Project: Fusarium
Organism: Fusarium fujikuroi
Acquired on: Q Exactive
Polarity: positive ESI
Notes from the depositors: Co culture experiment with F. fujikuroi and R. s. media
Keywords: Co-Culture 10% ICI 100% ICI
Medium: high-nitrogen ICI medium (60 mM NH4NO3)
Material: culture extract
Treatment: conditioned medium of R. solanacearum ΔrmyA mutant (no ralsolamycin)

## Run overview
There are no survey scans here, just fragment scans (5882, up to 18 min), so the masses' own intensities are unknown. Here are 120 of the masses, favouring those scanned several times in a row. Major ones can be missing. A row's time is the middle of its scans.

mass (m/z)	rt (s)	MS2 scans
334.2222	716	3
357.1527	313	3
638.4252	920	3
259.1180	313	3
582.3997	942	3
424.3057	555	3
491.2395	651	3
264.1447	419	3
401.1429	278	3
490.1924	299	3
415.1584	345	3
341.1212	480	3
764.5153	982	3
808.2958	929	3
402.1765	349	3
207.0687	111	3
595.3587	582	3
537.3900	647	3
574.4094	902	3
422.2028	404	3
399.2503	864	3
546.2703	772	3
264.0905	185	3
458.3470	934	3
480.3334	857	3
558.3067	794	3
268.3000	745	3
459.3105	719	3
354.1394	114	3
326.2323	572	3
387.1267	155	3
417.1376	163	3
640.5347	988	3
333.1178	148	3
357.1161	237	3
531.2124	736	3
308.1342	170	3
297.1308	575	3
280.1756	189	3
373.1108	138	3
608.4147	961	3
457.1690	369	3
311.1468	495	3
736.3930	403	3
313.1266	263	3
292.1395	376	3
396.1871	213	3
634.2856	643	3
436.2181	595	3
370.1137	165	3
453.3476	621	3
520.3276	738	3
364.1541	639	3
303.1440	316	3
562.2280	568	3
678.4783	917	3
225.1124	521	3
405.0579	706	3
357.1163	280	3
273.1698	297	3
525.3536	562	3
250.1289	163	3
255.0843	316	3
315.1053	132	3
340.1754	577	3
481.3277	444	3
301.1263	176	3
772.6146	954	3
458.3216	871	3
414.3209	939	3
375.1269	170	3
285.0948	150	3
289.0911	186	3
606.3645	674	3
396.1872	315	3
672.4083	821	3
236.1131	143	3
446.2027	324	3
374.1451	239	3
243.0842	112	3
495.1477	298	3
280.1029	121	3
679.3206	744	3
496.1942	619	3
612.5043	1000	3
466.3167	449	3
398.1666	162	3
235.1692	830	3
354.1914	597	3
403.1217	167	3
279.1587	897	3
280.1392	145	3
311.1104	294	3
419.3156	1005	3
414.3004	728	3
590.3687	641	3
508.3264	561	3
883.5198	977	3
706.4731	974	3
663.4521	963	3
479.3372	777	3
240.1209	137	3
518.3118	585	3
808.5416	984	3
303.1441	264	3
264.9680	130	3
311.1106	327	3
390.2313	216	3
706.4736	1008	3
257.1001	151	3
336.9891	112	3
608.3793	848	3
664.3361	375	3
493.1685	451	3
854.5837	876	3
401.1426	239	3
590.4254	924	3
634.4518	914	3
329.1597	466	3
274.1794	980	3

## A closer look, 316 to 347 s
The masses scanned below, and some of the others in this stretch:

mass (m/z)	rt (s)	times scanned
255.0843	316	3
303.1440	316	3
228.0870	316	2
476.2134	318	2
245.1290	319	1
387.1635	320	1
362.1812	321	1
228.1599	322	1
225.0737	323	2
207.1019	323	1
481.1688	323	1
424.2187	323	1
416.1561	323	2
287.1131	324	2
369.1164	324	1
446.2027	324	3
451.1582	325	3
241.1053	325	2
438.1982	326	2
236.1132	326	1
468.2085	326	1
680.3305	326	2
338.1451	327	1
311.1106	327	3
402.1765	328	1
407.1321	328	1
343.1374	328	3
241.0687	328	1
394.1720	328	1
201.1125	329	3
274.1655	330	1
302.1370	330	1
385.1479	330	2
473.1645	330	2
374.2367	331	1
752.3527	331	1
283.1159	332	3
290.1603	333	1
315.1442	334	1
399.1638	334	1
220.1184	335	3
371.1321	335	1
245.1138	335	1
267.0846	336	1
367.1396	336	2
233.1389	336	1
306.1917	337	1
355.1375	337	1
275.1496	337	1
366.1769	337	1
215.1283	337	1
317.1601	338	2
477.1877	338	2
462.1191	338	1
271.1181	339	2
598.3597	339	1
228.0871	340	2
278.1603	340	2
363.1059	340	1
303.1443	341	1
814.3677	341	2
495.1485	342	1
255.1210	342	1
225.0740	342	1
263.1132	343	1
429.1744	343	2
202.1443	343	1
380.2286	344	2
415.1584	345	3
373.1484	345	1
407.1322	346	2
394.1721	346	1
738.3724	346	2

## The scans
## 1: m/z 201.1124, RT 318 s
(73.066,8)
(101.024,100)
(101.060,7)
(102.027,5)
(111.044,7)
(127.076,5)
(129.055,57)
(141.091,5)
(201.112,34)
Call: The ion is C10H17O4+. Confidence 0.94.
Peak assignments:
- 201.112 = C10H17O4+ precursor
- 141.091 = C8H13O2+ loss of C2H4O2
- 129.055 = C6H9O3+ loss of C4H8O
- 127.076 = C7H11O2+ loss of C3H6O2
- 111.044 = C6H7O2+ loss of C4H10O2
- 101.060 = C5H9O2+ loss of C5H8O2
- 101.024 = C4H5O3+ loss of C6H12O
- 73.066 = C4H9O+ loss of C6H8O3

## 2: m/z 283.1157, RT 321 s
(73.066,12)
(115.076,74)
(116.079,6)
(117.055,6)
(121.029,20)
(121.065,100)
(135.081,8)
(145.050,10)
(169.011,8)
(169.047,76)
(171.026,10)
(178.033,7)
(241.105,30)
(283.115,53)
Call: Likely formula C12H20O6 ([M+Na]+, ion C12H20NaO6+). Confidence 0.99.
Peak assignments:
- 283.115 = C12H20NaO6+ precursor
- 241.105 = C10H18NaO5+ loss of C2H2O
- 171.026 = C5H8NaO5+ loss of C7H12O
- 169.047 = C6H10NaO4+ loss of C6H10O2
- 169.011 = C5H6NaO5+ loss of C7H14O
- 145.050 = C6H9O4+ loss of C6H11NaO2
- 135.081 = C9H11O+
- 121.065 = C8H9O+
- 121.029 = C7H5O2+
- 117.055 = C5H9O3+ loss of C7H11NaO3
- 115.076 = C6H11O2+ loss of C6H9NaO4
- 73.066 = C4H9O+

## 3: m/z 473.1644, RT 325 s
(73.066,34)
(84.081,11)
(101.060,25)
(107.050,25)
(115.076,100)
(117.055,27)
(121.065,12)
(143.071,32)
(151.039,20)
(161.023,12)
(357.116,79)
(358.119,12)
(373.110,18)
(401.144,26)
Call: Small ions: 117.055 C5H9O3+, 107.050 C7H7O+, 84.081 C5H10N+, 73.066 C4H9O+. No confident formula. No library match.

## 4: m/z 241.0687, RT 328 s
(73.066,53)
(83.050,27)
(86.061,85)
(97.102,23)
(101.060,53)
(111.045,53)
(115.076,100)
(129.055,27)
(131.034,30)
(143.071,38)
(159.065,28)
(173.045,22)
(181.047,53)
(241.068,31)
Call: Likely formula C9H14O6 ([M+Na]+, ion C9H14NaO6+). A better scan would help confirm this. Confidence 0.72.
Peak assignments:
- 241.068 = C9H14NaO6+ precursor
- 181.047 = C7H10NaO4+ loss of C2H4O2
- 173.045 = C7H9O5+ loss of C2H5NaO
- 159.065 = C7H11O4+ loss of C2H3NaO2
- 131.034 = C5H7O4+ loss of C4H7NaO2
- 129.055 = C6H9O3+ loss of C3H5NaO3
- 115.076 = C6H11O2+ loss of C3H3NaO4
- 111.045 = C6H7O2+ loss of C3H7NaO4
- 101.060 = C5H9O2+ loss of C4H5NaO4
- 83.050 = C5H7O+ loss of C4H7NaO5
- 73.066 = C4H9O+ loss of C5H5NaO5

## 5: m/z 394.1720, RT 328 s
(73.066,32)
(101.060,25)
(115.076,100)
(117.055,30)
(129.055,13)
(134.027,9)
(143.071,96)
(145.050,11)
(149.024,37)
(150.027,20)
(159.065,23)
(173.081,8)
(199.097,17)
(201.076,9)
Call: Small ions: 117.055 C5H9O3+, 101.060 C5H9O2+, 73.066 C4H9O+. No confident formula. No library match.

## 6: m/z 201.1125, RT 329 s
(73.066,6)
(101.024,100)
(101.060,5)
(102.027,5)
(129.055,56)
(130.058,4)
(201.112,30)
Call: The ion is C10H17O4+. Confidence 0.94.
Peak assignments:
- 201.112 = C10H17O4+ precursor
- 129.055 = C6H9O3+ loss of C4H8O
- 101.060 = C5H9O2+ loss of C5H8O2
- 101.024 = C4H5O3+ loss of C6H12O
- 73.066 = C4H9O+ loss of C6H8O3

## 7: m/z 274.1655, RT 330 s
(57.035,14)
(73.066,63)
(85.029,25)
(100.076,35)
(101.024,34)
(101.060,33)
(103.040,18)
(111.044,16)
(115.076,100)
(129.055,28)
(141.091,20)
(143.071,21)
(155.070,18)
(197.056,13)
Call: Ion formula probably C13H24NO5+. Confidence 0.59.
Peak assignments:
- 155.070 = C8H11O3+ loss of C5H13NO2
- 141.091 = C8H13O2+ loss of C5H11NO3
- 129.055 = C6H9O3+ loss of C7H15NO2
- 115.076 = C6H11O2+ loss of C7H13NO3
- 111.044 = C6H7O2+ loss of C7H17NO3
- 103.040 = C4H7O3+ loss of C9H17NO2
- 101.060 = C5H9O2+ loss of C8H15NO3
- 101.024 = C4H5O3+ loss of C9H19NO2
- 100.076 = C5H10NO+ loss of C8H14O4
- 85.029 = C4H5O2+ loss of C9H19NO3
- 73.066 = C4H9O+
- 57.035 = C3H5O+

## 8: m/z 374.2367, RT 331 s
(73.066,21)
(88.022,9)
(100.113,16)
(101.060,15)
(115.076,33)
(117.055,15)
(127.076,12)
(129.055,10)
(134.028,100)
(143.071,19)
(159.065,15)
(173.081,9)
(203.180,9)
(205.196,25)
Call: Ion formula probably C19H36NO4S+. Confidence 0.56.
Peak assignments:
- 205.196 = C15H25+ loss of C4H11NO4S
- 203.180 = C15H23+
- 173.081 = C8H13O4+
- 159.065 = C7H11O4+
- 134.028 = C4H8NO2S+
- 129.055 = C6H9O3+
- 127.076 = C7H11O2+
- 117.055 = C5H9O3+
- 115.076 = C6H11O2+
- 101.060 = C5H9O2+
- 100.113 = C6H14N+
- 88.022 = C3H6NS+
- 73.066 = C4H9O+

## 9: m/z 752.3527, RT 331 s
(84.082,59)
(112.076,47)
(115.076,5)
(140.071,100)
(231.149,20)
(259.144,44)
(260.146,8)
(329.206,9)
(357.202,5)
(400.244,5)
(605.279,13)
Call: Small ions: 84.082 C5H10N+. Ranked ion formulas (unconfirmed): C41H51N3NaO9+, score 0.10. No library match.

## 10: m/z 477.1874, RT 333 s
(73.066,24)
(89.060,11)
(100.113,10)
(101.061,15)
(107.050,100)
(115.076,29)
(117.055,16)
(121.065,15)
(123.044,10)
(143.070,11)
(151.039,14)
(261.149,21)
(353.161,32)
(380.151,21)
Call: Small ions: 117.055 C5H9O3+, 101.061 C5H9O2+, 100.113 C6H14N+, 89.060 C4H9O2+, 73.066 C4H9O+. Ranked ion formulas (unconfirmed): C23H29N2O9+, score 0.11. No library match.

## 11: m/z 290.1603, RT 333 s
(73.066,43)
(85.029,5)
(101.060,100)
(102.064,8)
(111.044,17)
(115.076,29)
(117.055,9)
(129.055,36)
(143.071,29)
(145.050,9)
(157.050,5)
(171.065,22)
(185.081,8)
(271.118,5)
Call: Likely formula C13H20O6 ([M+NH4]+, ion C13H24NO6+). Confidence 0.80.
Peak assignments:
- 185.081 = C9H13O4+ loss of C4H11NO2
- 171.065 = C8H11O4+ loss of C5H13NO2
- 157.050 = C7H9O4+ loss of C6H15NO2
- 145.050 = C6H9O4+ loss of C7H15NO2
- 129.055 = C6H9O3+ loss of C7H15NO3
- 117.055 = C5H9O3+ loss of C8H15NO3
- 115.076 = C6H11O2+ loss of C7H13NO4
- 111.044 = C6H7O2+ loss of C7H17NO4
- 101.060 = C5H9O2+ loss of C8H15NO4
- 85.029 = C4H5O2+
- 73.066 = C4H9O+

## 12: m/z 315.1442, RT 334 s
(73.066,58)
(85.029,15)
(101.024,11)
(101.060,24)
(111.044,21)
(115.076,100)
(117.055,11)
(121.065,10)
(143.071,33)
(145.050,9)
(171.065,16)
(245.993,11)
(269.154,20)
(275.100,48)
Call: Small ions: 117.055 C5H9O3+, 101.024 C4H5O3+, 85.029 C4H5O2+, 73.066 C4H9O+. No confident formula. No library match.

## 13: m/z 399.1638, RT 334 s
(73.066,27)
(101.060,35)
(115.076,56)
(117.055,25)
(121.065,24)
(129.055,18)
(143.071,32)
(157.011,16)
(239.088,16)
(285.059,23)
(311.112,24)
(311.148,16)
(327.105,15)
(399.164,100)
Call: Small ions: 117.055 C5H9O3+, 73.066 C4H9O+. No confident formula. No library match.

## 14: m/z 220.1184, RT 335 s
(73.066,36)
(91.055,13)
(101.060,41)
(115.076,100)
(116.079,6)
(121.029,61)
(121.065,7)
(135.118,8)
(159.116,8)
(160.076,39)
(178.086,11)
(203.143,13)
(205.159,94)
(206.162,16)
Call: Small ions: 101.060 C5H9O2+, 73.066 C4H9O+. No confident formula. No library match.

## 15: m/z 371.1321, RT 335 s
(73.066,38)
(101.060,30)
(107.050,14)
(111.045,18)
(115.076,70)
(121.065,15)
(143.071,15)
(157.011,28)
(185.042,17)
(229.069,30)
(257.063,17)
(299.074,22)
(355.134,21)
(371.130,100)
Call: Small ions: 101.060 C5H9O2+, 73.066 C4H9O+. No confident formula. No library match.

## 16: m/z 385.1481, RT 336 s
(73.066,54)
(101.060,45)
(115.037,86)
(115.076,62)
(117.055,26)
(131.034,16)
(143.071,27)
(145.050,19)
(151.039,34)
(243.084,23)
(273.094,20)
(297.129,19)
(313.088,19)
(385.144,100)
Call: Small ions: 117.055 C5H9O3+, 101.060 C5H9O2+, 73.066 C4H9O+. No confident formula. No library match.

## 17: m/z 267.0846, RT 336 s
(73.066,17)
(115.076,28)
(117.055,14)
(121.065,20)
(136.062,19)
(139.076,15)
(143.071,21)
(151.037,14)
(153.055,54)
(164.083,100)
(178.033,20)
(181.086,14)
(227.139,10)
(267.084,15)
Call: Ion formula probably C11H16NaO6+. Another ion of the same compound would help confirm this. Confidence 0.58.
Peak assignments:
- 267.084 = C11H16NaO6+ precursor
- 181.086 = C10H13O3+ loss of CH3NaO3
- 164.083 = C10H12O2+•
- 153.055 = C8H9O3+ loss of C3H7NaO3
- 151.037 = C6H8NaO3+ loss of C5H8O3
- 139.076 = C8H11O2+ loss of C3H5NaO4
- 121.065 = C8H9O+ loss of C3H7NaO5
- 117.055 = C5H9O3+ loss of C6H7NaO3
- 115.076 = C6H11O2+ loss of C5H5NaO4
- 73.066 = C4H9O+ loss of C7H7NaO5

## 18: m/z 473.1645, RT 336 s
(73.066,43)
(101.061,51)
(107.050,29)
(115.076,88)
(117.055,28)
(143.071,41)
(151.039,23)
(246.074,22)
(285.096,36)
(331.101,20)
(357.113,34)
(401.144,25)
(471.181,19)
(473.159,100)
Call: Small ions: 117.055 C5H9O3+, 101.061 C5H9O2+, 73.066 C4H9O+. No confident formula. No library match.

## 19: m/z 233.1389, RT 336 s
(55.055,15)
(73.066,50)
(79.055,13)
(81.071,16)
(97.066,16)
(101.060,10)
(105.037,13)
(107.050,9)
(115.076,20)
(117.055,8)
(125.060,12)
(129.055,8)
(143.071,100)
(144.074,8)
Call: Ion formula probably C11H21O5+. This spectrum alone may not be enough to confirm it. Confidence 0.64.
Possible structures for C11H20O5 [M+H]+ (probability):
- 6-O-(4-hydroxybutyl) 1-O-methyl hexanedioate, COC(=O)CCCCC(=O)OCCCCO: 14%
- 7-(4-hydroxybutoxy)-7-oxoheptanoic acid, O=C(O)CCCCCC(=O)OCCCCO: 9%
- none of these: 77%
Peak assignments:
- 129.055 = C6H9O3+ loss of C5H12O2
- 125.060 = C7H9O2+
- 117.055 = C5H9O3+ loss of C6H12O2
- 115.076 = C6H11O2+ loss of C5H10O3
- 107.050 = C7H7O+
- 101.060 = C5H9O2+ loss of C6H12O3
- 97.066 = C6H9O+ loss of C5H12O4
- 81.071 = C6H9+ loss of C5H12O5
- 79.055 = C6H7+
- 73.066 = C4H9O+ loss of C7H12O4
- 55.055 = C4H7+ loss of C7H14O5

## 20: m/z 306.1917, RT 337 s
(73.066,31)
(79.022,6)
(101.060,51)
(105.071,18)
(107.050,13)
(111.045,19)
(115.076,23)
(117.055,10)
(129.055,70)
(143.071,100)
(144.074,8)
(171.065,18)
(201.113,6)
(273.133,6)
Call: Likely formula C14H24O6 ([M+NH4]+, ion C14H28NO6+). Confidence 0.82.
Peak assignments:
- 201.113 = C10H17O4+ loss of C4H11NO2
- 129.055 = C6H9O3+ loss of C8H19NO3
- 117.055 = C5H9O3+ loss of C9H19NO3
- 115.076 = C6H11O2+ loss of C8H17NO4
- 111.045 = C6H7O2+
- 107.050 = C7H7O+
- 105.071 = C8H9+
- 101.060 = C5H9O2+
- 73.066 = C4H9O+

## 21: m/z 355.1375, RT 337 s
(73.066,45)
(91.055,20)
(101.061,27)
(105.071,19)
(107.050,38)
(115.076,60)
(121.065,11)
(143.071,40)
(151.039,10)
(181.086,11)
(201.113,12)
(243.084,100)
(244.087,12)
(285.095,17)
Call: Small ions: 105.071 C8H9+, 101.061 C5H9O2+, 91.055 C7H7+, 73.066 C4H9O+. Ranked ion formulas (unconfirmed): C15H24NaO8+, score 0.15. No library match.

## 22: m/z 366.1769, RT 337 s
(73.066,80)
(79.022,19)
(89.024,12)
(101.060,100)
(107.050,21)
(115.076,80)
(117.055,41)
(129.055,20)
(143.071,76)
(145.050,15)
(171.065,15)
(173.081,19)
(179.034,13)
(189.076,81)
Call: Small ions: 117.055 C5H9O3+, 101.060 C5H9O2+, 89.024 C3H5O3+, 73.066 C4H9O+. Ranked ion formulas (unconfirmed): C16H32NO4S2+, score 0.10. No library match.

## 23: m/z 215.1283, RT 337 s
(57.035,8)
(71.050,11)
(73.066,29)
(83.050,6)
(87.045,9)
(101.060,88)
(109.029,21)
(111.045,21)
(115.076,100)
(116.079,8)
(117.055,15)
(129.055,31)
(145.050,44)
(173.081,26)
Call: Ion formula probably C11H19O4+. Confidence 0.53.
Peak assignments:
- 173.081 = C8H13O4+ loss of C3H6
- 145.050 = C6H9O4+ loss of C5H10
- 129.055 = C6H9O3+ loss of C5H10O
- 117.055 = C5H9O3+ loss of C6H10O
- 115.076 = C6H11O2+ loss of C5H8O2
- 111.045 = C6H7O2+ loss of C5H12O2
- 109.029 = C6H5O2+
- 101.060 = C5H9O2+ loss of C6H10O2
- 87.045 = C4H7O2+ loss of C7H12O2
- 83.050 = C5H7O+ loss of C6H12O3
- 73.066 = C4H9O+ loss of C7H10O3
- 71.050 = C4H7O+ loss of C7H12O3
- 57.035 = C3H5O+ loss of C8H14O3

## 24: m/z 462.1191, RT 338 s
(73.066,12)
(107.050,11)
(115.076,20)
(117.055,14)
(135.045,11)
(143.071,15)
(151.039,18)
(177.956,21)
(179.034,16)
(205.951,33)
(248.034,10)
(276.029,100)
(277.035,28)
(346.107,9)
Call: Small ions: 117.055 C5H9O3+, 73.066 C4H9O+. Ranked ion formulas (unconfirmed): C17H24N3O10S+, score 0.15. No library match.

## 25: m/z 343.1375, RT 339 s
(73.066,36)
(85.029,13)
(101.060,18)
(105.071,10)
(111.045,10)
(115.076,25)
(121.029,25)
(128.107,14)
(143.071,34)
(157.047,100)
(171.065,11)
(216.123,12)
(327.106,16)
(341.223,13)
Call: Small ions: 105.071 C8H9+, 101.060 C5H9O2+, 85.029 C4H5O2+, 73.066 C4H9O+. No confident formula. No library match.

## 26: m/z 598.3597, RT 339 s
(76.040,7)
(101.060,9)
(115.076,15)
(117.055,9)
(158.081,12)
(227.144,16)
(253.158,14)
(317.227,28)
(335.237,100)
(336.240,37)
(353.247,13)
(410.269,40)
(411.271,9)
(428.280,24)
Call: Small ions: 117.055 C5H9O3+, 76.040 C2H6NO2+. No confident formula. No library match.

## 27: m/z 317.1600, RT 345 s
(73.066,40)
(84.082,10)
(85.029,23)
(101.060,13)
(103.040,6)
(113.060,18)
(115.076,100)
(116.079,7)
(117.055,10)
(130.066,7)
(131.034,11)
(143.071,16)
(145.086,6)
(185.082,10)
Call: Ranked ion formulas (unconfirmed): C15H25O7+, score 0.65. Top candidate: [M+H]+ of C15H24O7. Assuming C15H25O7+: assigned product ions: 185.082 C9H13O4+, 145.086 C7H13O3+, 131.034 C5H7O4+, 117.055 C5H9O3+, 115.076 C6H11O2+, 113.060 C6H9O2+, 103.040 C4H7O3+, 101.060 C5H9O2+, 85.029 C4H5O2+, 73.066 C4H9O+. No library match.

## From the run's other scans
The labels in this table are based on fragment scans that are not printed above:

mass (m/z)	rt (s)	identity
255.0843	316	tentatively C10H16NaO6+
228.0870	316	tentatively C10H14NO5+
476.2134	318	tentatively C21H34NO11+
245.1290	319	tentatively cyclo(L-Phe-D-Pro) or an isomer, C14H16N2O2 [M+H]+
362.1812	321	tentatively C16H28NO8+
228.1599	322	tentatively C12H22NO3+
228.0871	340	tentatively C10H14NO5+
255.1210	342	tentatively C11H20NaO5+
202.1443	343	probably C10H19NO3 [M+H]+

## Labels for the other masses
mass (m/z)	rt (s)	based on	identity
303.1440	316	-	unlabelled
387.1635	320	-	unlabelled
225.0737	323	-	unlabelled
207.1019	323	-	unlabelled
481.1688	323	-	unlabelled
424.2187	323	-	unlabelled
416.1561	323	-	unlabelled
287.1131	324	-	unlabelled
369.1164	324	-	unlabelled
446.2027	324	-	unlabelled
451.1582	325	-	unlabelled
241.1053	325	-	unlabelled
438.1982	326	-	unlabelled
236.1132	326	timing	probably [M+NH4]+ of the molecule that gives 241.0687 (C9H14O6)
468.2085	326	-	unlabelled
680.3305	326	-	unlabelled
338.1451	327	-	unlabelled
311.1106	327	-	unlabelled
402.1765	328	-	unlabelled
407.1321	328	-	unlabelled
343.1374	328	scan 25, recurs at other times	unlabelled (perhaps background, or a peak's tail)
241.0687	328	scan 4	probably C9H14O6 [M+Na]+
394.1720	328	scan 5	unlabelled
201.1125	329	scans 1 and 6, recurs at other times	C10H17O4+ (perhaps background, or a peak's tail)
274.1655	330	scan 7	tentatively C13H24NO5+
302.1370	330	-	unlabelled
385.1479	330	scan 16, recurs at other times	unlabelled (perhaps background, or a peak's tail)
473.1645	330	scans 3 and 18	unlabelled
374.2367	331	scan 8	tentatively C19H36NO4S+
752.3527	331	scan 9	unlabelled
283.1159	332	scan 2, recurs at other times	probably C12H20O6 [M+Na]+ (perhaps background, or a peak's tail)
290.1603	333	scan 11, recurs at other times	probably C13H20O6 [M+NH4]+ (perhaps background, or a peak's tail)
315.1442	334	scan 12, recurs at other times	unlabelled (perhaps background, or a peak's tail)
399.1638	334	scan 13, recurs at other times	unlabelled (perhaps background, or a peak's tail)
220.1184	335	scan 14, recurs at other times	unlabelled (perhaps background, or a peak's tail)
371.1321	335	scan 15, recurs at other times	unlabelled (perhaps background, or a peak's tail)
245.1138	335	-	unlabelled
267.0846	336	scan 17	tentatively C11H16NaO6+
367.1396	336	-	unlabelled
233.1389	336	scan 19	tentatively C11H21O5+
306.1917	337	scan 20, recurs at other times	probably C14H24O6 [M+NH4]+ (perhaps background, or a peak's tail)
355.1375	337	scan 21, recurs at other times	unlabelled (perhaps background, or a peak's tail)
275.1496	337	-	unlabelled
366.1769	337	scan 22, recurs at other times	unlabelled (perhaps background, or a peak's tail)
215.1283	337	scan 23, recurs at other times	tentatively C11H19O4+ (perhaps background, or a peak's tail)
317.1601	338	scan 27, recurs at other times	unlabelled (perhaps background, or a peak's tail)
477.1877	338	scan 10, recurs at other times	unlabelled (perhaps background, or a peak's tail)
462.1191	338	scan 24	unlabelled
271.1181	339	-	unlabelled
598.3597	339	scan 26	unlabelled
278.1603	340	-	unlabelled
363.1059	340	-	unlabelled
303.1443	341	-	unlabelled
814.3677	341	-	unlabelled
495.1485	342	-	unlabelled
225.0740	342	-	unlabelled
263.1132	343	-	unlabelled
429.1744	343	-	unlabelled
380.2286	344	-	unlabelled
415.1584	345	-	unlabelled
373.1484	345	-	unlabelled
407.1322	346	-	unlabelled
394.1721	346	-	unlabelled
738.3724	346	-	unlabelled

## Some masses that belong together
- At 328 s, 2 masses probably come from one molecule, C9H14O6: 241.0687 [M+Na]+ and 236.1132 [M+NH4]+.